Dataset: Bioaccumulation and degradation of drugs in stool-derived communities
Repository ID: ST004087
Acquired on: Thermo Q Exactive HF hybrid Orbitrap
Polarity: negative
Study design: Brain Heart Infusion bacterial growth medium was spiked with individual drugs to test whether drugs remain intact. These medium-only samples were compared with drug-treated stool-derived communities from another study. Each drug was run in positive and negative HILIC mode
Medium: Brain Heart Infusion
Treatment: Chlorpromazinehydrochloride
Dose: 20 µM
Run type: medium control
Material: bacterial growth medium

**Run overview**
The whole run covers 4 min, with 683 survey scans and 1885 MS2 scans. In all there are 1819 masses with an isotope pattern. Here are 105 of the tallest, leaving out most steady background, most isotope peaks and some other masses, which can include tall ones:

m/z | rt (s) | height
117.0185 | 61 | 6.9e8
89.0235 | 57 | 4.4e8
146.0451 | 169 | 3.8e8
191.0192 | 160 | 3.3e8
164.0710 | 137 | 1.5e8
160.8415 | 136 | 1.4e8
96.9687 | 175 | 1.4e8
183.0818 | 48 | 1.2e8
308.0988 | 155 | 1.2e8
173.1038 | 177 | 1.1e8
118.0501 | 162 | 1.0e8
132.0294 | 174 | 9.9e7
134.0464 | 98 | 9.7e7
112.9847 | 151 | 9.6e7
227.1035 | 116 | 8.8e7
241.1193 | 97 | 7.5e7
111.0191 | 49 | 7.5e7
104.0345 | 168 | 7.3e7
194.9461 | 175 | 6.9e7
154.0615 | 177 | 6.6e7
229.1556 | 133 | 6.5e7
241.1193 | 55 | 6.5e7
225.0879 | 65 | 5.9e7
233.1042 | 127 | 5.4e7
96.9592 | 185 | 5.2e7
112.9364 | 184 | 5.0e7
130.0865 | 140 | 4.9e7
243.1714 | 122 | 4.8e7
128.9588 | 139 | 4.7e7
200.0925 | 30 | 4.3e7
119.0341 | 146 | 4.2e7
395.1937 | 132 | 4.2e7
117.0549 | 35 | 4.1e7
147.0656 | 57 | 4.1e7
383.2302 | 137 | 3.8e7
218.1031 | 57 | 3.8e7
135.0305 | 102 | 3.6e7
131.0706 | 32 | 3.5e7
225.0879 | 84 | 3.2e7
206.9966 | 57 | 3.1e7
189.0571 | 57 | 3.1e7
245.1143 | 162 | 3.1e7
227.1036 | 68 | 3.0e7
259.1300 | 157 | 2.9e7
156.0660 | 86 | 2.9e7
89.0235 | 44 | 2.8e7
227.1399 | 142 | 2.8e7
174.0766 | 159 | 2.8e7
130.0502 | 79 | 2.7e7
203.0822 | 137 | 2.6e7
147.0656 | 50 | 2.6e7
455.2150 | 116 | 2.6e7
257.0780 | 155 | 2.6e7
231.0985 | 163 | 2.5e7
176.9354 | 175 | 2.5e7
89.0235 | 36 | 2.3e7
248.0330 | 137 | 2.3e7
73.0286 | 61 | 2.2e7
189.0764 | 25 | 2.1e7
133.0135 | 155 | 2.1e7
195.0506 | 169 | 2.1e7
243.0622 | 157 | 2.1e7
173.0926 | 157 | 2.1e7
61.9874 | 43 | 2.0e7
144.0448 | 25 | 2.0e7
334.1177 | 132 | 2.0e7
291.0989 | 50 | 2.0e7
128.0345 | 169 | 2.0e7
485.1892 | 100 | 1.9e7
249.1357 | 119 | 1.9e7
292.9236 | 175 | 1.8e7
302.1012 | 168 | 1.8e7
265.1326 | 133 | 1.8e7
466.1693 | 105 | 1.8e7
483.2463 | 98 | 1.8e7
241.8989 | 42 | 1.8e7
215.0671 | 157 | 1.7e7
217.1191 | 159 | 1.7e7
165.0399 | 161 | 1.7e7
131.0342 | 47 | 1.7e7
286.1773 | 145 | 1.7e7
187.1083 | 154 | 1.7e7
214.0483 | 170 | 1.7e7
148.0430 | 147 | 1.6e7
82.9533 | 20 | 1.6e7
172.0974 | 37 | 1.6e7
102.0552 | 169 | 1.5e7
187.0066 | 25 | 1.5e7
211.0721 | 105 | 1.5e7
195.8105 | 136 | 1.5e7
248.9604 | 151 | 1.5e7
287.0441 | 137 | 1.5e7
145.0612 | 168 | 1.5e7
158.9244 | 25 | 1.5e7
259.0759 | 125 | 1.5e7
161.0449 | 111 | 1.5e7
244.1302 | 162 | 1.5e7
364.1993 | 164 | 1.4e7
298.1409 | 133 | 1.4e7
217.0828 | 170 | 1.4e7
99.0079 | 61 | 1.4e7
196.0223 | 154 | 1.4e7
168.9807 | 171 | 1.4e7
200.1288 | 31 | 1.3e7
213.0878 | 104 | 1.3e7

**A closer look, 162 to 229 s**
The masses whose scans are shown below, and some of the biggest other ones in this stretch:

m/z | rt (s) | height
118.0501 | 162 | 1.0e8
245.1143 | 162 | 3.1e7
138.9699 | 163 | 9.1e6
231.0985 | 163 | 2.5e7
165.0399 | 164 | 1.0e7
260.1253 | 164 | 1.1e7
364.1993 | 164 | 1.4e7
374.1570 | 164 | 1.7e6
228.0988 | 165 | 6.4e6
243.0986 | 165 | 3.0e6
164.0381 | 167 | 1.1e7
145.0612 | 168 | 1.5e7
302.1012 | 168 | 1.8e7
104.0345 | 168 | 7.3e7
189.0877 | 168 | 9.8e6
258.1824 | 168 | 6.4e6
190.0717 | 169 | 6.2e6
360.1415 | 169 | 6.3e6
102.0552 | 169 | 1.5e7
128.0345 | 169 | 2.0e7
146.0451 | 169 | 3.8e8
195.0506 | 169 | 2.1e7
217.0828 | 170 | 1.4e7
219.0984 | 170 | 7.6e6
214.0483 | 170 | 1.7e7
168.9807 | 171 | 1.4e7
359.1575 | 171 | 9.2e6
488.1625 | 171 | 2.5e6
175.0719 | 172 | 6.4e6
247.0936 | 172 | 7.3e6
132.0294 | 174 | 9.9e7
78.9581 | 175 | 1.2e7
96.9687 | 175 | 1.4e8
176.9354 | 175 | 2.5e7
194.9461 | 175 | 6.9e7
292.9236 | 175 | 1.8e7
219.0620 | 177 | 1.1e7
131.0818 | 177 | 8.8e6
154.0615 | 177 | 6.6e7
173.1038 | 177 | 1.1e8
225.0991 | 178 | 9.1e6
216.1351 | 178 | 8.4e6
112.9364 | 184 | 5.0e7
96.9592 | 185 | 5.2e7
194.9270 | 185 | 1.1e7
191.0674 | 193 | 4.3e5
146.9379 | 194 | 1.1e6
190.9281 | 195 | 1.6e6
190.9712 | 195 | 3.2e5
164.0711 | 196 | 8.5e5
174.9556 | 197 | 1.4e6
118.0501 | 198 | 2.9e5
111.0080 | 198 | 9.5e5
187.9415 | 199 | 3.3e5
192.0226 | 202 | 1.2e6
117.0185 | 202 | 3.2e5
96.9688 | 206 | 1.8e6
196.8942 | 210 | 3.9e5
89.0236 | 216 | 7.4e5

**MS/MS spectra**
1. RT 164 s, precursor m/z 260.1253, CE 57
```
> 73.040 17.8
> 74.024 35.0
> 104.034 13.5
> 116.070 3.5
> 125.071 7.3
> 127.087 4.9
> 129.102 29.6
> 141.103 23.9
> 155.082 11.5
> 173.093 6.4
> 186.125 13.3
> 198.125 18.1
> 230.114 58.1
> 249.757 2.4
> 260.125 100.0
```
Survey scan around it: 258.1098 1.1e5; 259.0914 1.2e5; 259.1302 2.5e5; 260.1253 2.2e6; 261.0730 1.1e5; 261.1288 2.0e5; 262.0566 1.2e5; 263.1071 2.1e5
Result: Precursor loses CH2O to 230.114, C2H2O3 to 186.125. Candidate ion formulas, none certain: C10H18N3O5-, score 0.83. Top candidate: [M-H]- of C10H19N3O5.

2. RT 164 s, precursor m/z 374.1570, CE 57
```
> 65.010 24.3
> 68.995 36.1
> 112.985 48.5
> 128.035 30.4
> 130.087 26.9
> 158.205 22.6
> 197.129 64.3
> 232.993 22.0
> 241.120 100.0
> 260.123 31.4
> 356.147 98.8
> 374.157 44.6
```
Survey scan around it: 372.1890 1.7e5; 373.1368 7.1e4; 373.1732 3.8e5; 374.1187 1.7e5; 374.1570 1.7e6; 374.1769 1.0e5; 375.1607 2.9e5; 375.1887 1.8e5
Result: Precursor loses H2O to 356.147. C15H24N3O8-; most likely C15H25N3O8 as [M-H]-. No structure assigned. This scan alone may not settle the call.
Ranked candidates for C15H25N3O8 [M-H]-: Asp-Glu-Leu, CC(C)CC(NC(=O)C(CCC(=O)O)NC(=O)C(N)CC(=O)O)C(=O)O (0.05) | Asp-Glu-Ile, CCC(C)C(NC(=O)C(CCC(=O)O)NC(=O)C(N)CC(=O)O)C(=O)O (0.04) | Asp-Leu-Glu, CC(C)CC(NC(=O)C(N)CC(=O)O)C(=O)NC(CCC(=O)O)C(=O)O (0.04) | not listed (0.87)

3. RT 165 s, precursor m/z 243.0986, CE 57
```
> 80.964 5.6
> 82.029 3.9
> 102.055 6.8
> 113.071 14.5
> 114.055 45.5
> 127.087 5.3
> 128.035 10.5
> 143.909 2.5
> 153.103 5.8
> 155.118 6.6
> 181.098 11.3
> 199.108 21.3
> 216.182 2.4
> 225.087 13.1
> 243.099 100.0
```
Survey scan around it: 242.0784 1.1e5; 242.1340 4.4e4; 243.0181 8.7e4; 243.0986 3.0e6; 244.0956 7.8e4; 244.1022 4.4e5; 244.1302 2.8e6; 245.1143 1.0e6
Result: Precursor loses H2O to 225.087, CO2 to 199.108, C5H7NO3 to 114.055. [M-H]- of C10H16N2O5; a weak lead is Prolylglutamic acid, O=C(O)CCC(NC(=O)C1CCCN1)C(=O)O or something close to it. Likely class: Carboxylic acids and derivatives.

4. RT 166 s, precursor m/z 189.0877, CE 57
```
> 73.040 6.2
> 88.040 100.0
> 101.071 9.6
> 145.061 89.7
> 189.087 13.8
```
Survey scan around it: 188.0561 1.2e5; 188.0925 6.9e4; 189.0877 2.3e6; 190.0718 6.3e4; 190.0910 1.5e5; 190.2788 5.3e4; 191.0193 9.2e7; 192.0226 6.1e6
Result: [M-H]- of C7H14N2O4; a weak lead is H-thr-ala-oh, CC(NC(=O)C(N)C(C)O)C(=O)O or something close to it. Likely class: Carboxylic acids and derivatives.

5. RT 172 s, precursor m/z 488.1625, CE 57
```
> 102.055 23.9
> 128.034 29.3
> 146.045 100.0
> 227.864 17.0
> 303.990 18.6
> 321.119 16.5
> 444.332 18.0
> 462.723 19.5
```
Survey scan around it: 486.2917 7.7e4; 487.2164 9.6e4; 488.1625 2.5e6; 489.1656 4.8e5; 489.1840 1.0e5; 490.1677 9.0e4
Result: Unassigned.

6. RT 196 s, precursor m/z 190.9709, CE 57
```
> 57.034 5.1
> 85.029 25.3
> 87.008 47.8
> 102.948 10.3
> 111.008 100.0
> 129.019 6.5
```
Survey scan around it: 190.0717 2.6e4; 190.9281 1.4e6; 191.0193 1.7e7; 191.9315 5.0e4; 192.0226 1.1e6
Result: Unknown. The spectrum may be mixed.

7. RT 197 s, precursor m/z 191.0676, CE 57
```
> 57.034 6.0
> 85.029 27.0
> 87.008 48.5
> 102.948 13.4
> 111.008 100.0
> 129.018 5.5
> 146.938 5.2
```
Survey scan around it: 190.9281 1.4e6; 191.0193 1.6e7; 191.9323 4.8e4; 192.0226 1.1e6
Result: Best ion formula, uncertain: C6H11N2O5-. The spectrum may be mixed.

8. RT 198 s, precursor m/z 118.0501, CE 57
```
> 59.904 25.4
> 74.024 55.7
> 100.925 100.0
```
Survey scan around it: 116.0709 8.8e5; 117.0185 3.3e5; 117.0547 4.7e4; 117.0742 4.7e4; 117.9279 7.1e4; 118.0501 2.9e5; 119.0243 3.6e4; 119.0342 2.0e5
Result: Best ion formula, uncertain: C4H8NO3-.

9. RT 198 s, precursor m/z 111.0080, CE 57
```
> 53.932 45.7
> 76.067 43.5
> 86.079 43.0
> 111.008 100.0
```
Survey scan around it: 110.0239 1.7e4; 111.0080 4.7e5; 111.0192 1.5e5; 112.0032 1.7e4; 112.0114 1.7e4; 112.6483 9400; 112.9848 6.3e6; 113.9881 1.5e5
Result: Best ion formula, uncertain: C5H3O3-. Much of the strong signal is not assigned to this ion.

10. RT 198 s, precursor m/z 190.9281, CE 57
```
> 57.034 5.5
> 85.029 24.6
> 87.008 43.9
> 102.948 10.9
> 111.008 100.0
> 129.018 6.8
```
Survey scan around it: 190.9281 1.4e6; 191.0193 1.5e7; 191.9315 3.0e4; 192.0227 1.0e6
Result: Reads as inorganic or metal-containing ion. This scan alone may not settle the call. The spectrum may be mixed.

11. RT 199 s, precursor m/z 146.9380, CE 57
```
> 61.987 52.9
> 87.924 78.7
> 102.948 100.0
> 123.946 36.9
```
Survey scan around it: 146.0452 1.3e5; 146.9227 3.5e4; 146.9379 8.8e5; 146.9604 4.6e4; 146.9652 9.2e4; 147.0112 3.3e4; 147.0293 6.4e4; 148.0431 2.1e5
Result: Reads as inorganic or metal-containing ion.

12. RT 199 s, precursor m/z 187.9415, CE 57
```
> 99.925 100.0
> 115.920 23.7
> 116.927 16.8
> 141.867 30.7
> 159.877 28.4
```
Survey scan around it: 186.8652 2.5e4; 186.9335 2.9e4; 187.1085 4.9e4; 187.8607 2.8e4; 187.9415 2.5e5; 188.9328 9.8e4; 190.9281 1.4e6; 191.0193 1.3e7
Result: Reads as inorganic or metal-containing ion.

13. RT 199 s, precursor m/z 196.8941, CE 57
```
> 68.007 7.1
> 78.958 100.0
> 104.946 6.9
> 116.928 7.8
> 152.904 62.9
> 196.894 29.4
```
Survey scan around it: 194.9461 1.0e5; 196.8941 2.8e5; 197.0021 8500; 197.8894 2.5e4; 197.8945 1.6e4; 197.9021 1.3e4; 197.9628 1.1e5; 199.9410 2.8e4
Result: Reads as inorganic or metal-containing ion. This scan alone may not settle the call.

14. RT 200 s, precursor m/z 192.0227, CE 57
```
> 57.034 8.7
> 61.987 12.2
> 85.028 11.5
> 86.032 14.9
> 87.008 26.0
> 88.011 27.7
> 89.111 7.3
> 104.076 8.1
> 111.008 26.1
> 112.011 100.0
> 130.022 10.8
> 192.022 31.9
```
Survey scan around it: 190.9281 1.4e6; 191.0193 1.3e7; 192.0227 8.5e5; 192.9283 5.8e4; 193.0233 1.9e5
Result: Composition C6H7O7-; not identified further. What was isolated is the M+1 isotope of that ion.

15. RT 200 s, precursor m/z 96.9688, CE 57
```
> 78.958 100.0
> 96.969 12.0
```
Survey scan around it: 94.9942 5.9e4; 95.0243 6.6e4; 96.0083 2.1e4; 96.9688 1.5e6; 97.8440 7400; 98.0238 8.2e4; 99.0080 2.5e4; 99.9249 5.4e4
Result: Precursor loses H2O to 78.958. Best ion formula, uncertain: CH2ClO3-. This scan alone may not settle the call.

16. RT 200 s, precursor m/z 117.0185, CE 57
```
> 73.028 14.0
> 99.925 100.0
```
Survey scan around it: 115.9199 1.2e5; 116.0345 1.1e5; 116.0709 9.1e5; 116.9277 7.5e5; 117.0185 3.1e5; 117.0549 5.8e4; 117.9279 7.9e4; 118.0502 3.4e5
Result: Best ion formula, uncertain: C4H5O4-. The spectrum may be mixed.

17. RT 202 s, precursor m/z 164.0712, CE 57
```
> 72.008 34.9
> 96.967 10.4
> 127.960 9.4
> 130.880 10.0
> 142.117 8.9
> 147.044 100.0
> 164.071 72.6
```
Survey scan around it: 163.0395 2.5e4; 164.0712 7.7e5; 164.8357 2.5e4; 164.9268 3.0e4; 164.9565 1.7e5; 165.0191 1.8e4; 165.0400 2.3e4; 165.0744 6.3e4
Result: Precursor loses NH3 to 147.044. C9H10NO2-; most likely C9H11NO2 as [M-H]-. No structure assigned.
Ranked candidates for C9H11NO2 [M-H]-: Phenylalanine, NC(Cc1ccccc1)C(=O)O (0.10) | not listed (0.90)

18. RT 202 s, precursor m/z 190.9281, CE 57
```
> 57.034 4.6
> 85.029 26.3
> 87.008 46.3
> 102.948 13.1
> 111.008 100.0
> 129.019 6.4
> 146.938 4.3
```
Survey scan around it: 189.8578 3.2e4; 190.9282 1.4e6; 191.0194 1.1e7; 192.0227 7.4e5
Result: Reads as inorganic or metal-containing ion. This scan alone may not settle the call. The spectrum may be mixed.

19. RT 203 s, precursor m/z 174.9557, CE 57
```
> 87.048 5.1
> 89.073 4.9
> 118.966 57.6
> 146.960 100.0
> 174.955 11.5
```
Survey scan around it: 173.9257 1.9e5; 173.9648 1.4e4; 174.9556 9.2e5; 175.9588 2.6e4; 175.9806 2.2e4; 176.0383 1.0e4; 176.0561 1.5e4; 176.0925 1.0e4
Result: Reads as inorganic or metal-containing ion. This scan alone may not settle the call.

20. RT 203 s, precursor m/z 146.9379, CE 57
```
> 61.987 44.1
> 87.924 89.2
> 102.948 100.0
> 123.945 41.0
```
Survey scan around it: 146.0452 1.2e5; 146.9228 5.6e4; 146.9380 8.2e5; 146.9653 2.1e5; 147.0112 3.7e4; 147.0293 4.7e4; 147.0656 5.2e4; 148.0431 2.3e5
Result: Reads as inorganic or metal-containing ion.

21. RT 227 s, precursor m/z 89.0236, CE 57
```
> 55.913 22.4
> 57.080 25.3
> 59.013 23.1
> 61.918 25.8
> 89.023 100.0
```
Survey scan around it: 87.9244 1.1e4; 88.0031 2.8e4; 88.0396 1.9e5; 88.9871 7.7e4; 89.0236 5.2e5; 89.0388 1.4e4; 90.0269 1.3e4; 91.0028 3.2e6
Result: Precursor loses CH2O to 59.013. Best ion formula, uncertain: C3H5O3-.

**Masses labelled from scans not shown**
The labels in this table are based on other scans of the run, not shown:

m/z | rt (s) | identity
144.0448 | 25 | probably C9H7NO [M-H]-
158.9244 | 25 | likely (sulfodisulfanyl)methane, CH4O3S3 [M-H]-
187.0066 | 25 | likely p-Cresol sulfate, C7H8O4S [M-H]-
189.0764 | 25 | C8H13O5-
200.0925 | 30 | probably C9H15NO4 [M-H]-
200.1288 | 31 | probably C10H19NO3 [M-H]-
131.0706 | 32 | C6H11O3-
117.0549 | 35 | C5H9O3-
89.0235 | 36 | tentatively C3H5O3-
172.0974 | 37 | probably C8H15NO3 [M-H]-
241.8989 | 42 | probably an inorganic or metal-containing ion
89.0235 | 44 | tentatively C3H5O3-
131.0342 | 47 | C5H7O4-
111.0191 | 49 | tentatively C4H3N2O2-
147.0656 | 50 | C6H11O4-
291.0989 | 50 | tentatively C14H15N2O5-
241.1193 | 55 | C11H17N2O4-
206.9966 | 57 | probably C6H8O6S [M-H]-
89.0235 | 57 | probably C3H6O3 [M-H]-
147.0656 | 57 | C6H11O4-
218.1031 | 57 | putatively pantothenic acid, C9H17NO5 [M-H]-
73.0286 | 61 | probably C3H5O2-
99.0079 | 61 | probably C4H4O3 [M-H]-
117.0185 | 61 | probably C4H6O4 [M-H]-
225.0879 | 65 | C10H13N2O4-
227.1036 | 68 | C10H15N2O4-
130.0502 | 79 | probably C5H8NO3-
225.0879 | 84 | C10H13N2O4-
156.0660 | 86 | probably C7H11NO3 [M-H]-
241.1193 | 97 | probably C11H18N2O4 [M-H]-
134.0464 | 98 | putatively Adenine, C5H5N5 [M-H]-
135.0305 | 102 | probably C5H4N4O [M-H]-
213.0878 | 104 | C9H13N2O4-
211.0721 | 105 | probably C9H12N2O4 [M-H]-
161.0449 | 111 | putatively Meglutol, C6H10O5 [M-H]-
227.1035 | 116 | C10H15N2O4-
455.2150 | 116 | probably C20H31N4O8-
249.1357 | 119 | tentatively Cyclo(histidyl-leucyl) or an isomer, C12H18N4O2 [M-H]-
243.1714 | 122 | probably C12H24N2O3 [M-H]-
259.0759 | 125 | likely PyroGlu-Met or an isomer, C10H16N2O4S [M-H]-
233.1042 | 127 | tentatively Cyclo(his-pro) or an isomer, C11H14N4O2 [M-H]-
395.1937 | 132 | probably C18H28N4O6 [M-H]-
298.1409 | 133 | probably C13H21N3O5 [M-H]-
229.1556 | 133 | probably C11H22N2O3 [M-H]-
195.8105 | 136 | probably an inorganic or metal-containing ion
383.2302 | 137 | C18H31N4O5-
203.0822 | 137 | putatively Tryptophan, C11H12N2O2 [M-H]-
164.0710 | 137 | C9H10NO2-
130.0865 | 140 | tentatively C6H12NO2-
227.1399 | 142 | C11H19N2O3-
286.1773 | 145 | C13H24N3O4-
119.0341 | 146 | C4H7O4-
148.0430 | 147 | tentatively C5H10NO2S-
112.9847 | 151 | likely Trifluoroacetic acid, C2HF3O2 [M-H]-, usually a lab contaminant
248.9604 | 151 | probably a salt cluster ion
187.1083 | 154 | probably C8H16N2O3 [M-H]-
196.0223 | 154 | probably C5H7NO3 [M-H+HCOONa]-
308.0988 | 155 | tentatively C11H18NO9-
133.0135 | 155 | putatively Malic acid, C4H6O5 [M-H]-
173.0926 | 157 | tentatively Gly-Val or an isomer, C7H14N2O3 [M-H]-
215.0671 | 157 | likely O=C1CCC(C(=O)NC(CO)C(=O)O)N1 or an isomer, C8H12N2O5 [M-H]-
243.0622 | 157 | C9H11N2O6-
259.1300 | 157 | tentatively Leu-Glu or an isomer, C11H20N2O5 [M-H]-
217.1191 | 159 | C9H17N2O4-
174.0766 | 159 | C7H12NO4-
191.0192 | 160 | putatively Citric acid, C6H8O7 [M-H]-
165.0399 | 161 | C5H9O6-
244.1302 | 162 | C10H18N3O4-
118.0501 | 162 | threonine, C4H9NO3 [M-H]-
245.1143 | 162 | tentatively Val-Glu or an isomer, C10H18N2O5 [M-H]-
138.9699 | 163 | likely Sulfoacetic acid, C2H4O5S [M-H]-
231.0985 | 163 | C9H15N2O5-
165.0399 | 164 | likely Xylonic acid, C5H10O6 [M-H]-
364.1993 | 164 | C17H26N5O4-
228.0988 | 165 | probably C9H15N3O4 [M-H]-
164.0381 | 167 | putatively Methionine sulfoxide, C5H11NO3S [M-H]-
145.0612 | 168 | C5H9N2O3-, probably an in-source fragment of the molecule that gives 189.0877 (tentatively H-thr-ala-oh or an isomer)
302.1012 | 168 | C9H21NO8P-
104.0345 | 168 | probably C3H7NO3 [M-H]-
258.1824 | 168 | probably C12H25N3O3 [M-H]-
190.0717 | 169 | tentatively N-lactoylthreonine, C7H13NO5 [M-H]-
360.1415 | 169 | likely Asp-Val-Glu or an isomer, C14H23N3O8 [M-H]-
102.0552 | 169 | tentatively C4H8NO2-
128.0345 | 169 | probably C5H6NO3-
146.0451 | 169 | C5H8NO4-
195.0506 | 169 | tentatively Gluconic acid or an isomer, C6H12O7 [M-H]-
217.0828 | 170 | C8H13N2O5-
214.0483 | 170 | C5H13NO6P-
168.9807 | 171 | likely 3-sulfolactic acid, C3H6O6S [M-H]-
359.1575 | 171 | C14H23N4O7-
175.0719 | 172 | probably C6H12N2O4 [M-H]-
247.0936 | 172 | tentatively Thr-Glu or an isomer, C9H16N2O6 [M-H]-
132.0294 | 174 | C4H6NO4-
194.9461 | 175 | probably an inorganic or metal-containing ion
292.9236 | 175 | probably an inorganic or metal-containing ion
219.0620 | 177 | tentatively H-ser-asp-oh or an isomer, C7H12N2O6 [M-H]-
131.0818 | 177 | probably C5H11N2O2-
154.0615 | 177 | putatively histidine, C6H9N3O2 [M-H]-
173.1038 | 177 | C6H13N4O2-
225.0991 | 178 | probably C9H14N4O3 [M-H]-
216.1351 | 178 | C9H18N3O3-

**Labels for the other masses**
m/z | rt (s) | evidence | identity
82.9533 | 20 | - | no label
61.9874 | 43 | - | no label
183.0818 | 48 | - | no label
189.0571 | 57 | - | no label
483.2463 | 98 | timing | probably [2M-H]- of the molecule that gives 241.1193 (C11H18N2O4)
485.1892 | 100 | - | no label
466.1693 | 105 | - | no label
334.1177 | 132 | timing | probably [M+Cl]- of the molecule that gives 298.1409 (C13H21N3O5)
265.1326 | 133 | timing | probably [M+Cl]- of the molecule that gives 229.1556 (C11H22N2O3)
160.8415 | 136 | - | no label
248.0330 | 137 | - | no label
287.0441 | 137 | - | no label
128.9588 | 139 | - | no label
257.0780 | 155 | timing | probably [2M-H]- of the molecule that gives 196.0223 (C5H7NO3)
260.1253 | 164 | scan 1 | no label
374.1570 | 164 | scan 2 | probably C15H25N3O8 [M-H]-
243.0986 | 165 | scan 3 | tentatively Prolylglutamic acid or an isomer, C10H16N2O5 [M-H]-
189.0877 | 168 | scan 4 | tentatively H-thr-ala-oh or an isomer, C7H14N2O4 [M-H]-
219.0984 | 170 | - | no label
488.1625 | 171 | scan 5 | no label
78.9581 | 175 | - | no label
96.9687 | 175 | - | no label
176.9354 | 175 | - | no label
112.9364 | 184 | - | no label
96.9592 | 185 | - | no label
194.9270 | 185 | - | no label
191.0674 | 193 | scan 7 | tentatively C6H11N2O5- (the spectrum may be mixed)
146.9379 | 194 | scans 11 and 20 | probably an inorganic or metal-containing ion
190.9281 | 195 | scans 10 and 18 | probably an inorganic or metal-containing ion
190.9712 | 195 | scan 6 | no label
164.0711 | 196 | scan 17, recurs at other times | probably C9H11NO2 [M-H]- (perhaps background, or a peak's tail)
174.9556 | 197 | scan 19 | probably an inorganic or metal-containing ion
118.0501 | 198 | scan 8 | tentatively C4H8NO3-
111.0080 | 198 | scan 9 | tentatively C5H3O3- (the spectrum may be mixed)
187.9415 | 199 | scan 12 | probably an inorganic or metal-containing ion
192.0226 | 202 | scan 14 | perhaps an isotope peak of C6H7O7-
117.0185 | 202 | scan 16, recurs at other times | tentatively C4H5O4- (the spectrum may be mixed) (perhaps background, or a peak's tail)
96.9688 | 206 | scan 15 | tentatively CH2ClO3-
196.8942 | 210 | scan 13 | probably an inorganic or metal-containing ion
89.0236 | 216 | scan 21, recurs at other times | tentatively C3H5O3- (perhaps background, or a peak's tail)

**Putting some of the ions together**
- At 97 s, 2 masses probably come from one molecule, C11H18N2O4: 241.1193 [M-H]- and 483.2463 [2M-H]-.
- At 133 s, 2 masses probably come from one molecule, C13H21N3O5: 298.1409 [M-H]- and 334.1177 [M+Cl]-.
- At 133 s, 2 masses probably come from one molecule, C11H22N2O3: 229.1556 [M-H]- and 265.1326 [M+Cl]-.
- At 154 s, 2 masses probably come from one molecule, C5H7NO3: 196.0223 [M-H+HCOONa]- and 257.0780 [2M-H]-.
- At 168 s, 2 masses probably come from one molecule, tentatively H-thr-ala-oh or an isomer (C7H14N2O4): 189.0877 [M-H]- and 145.0612 fragment.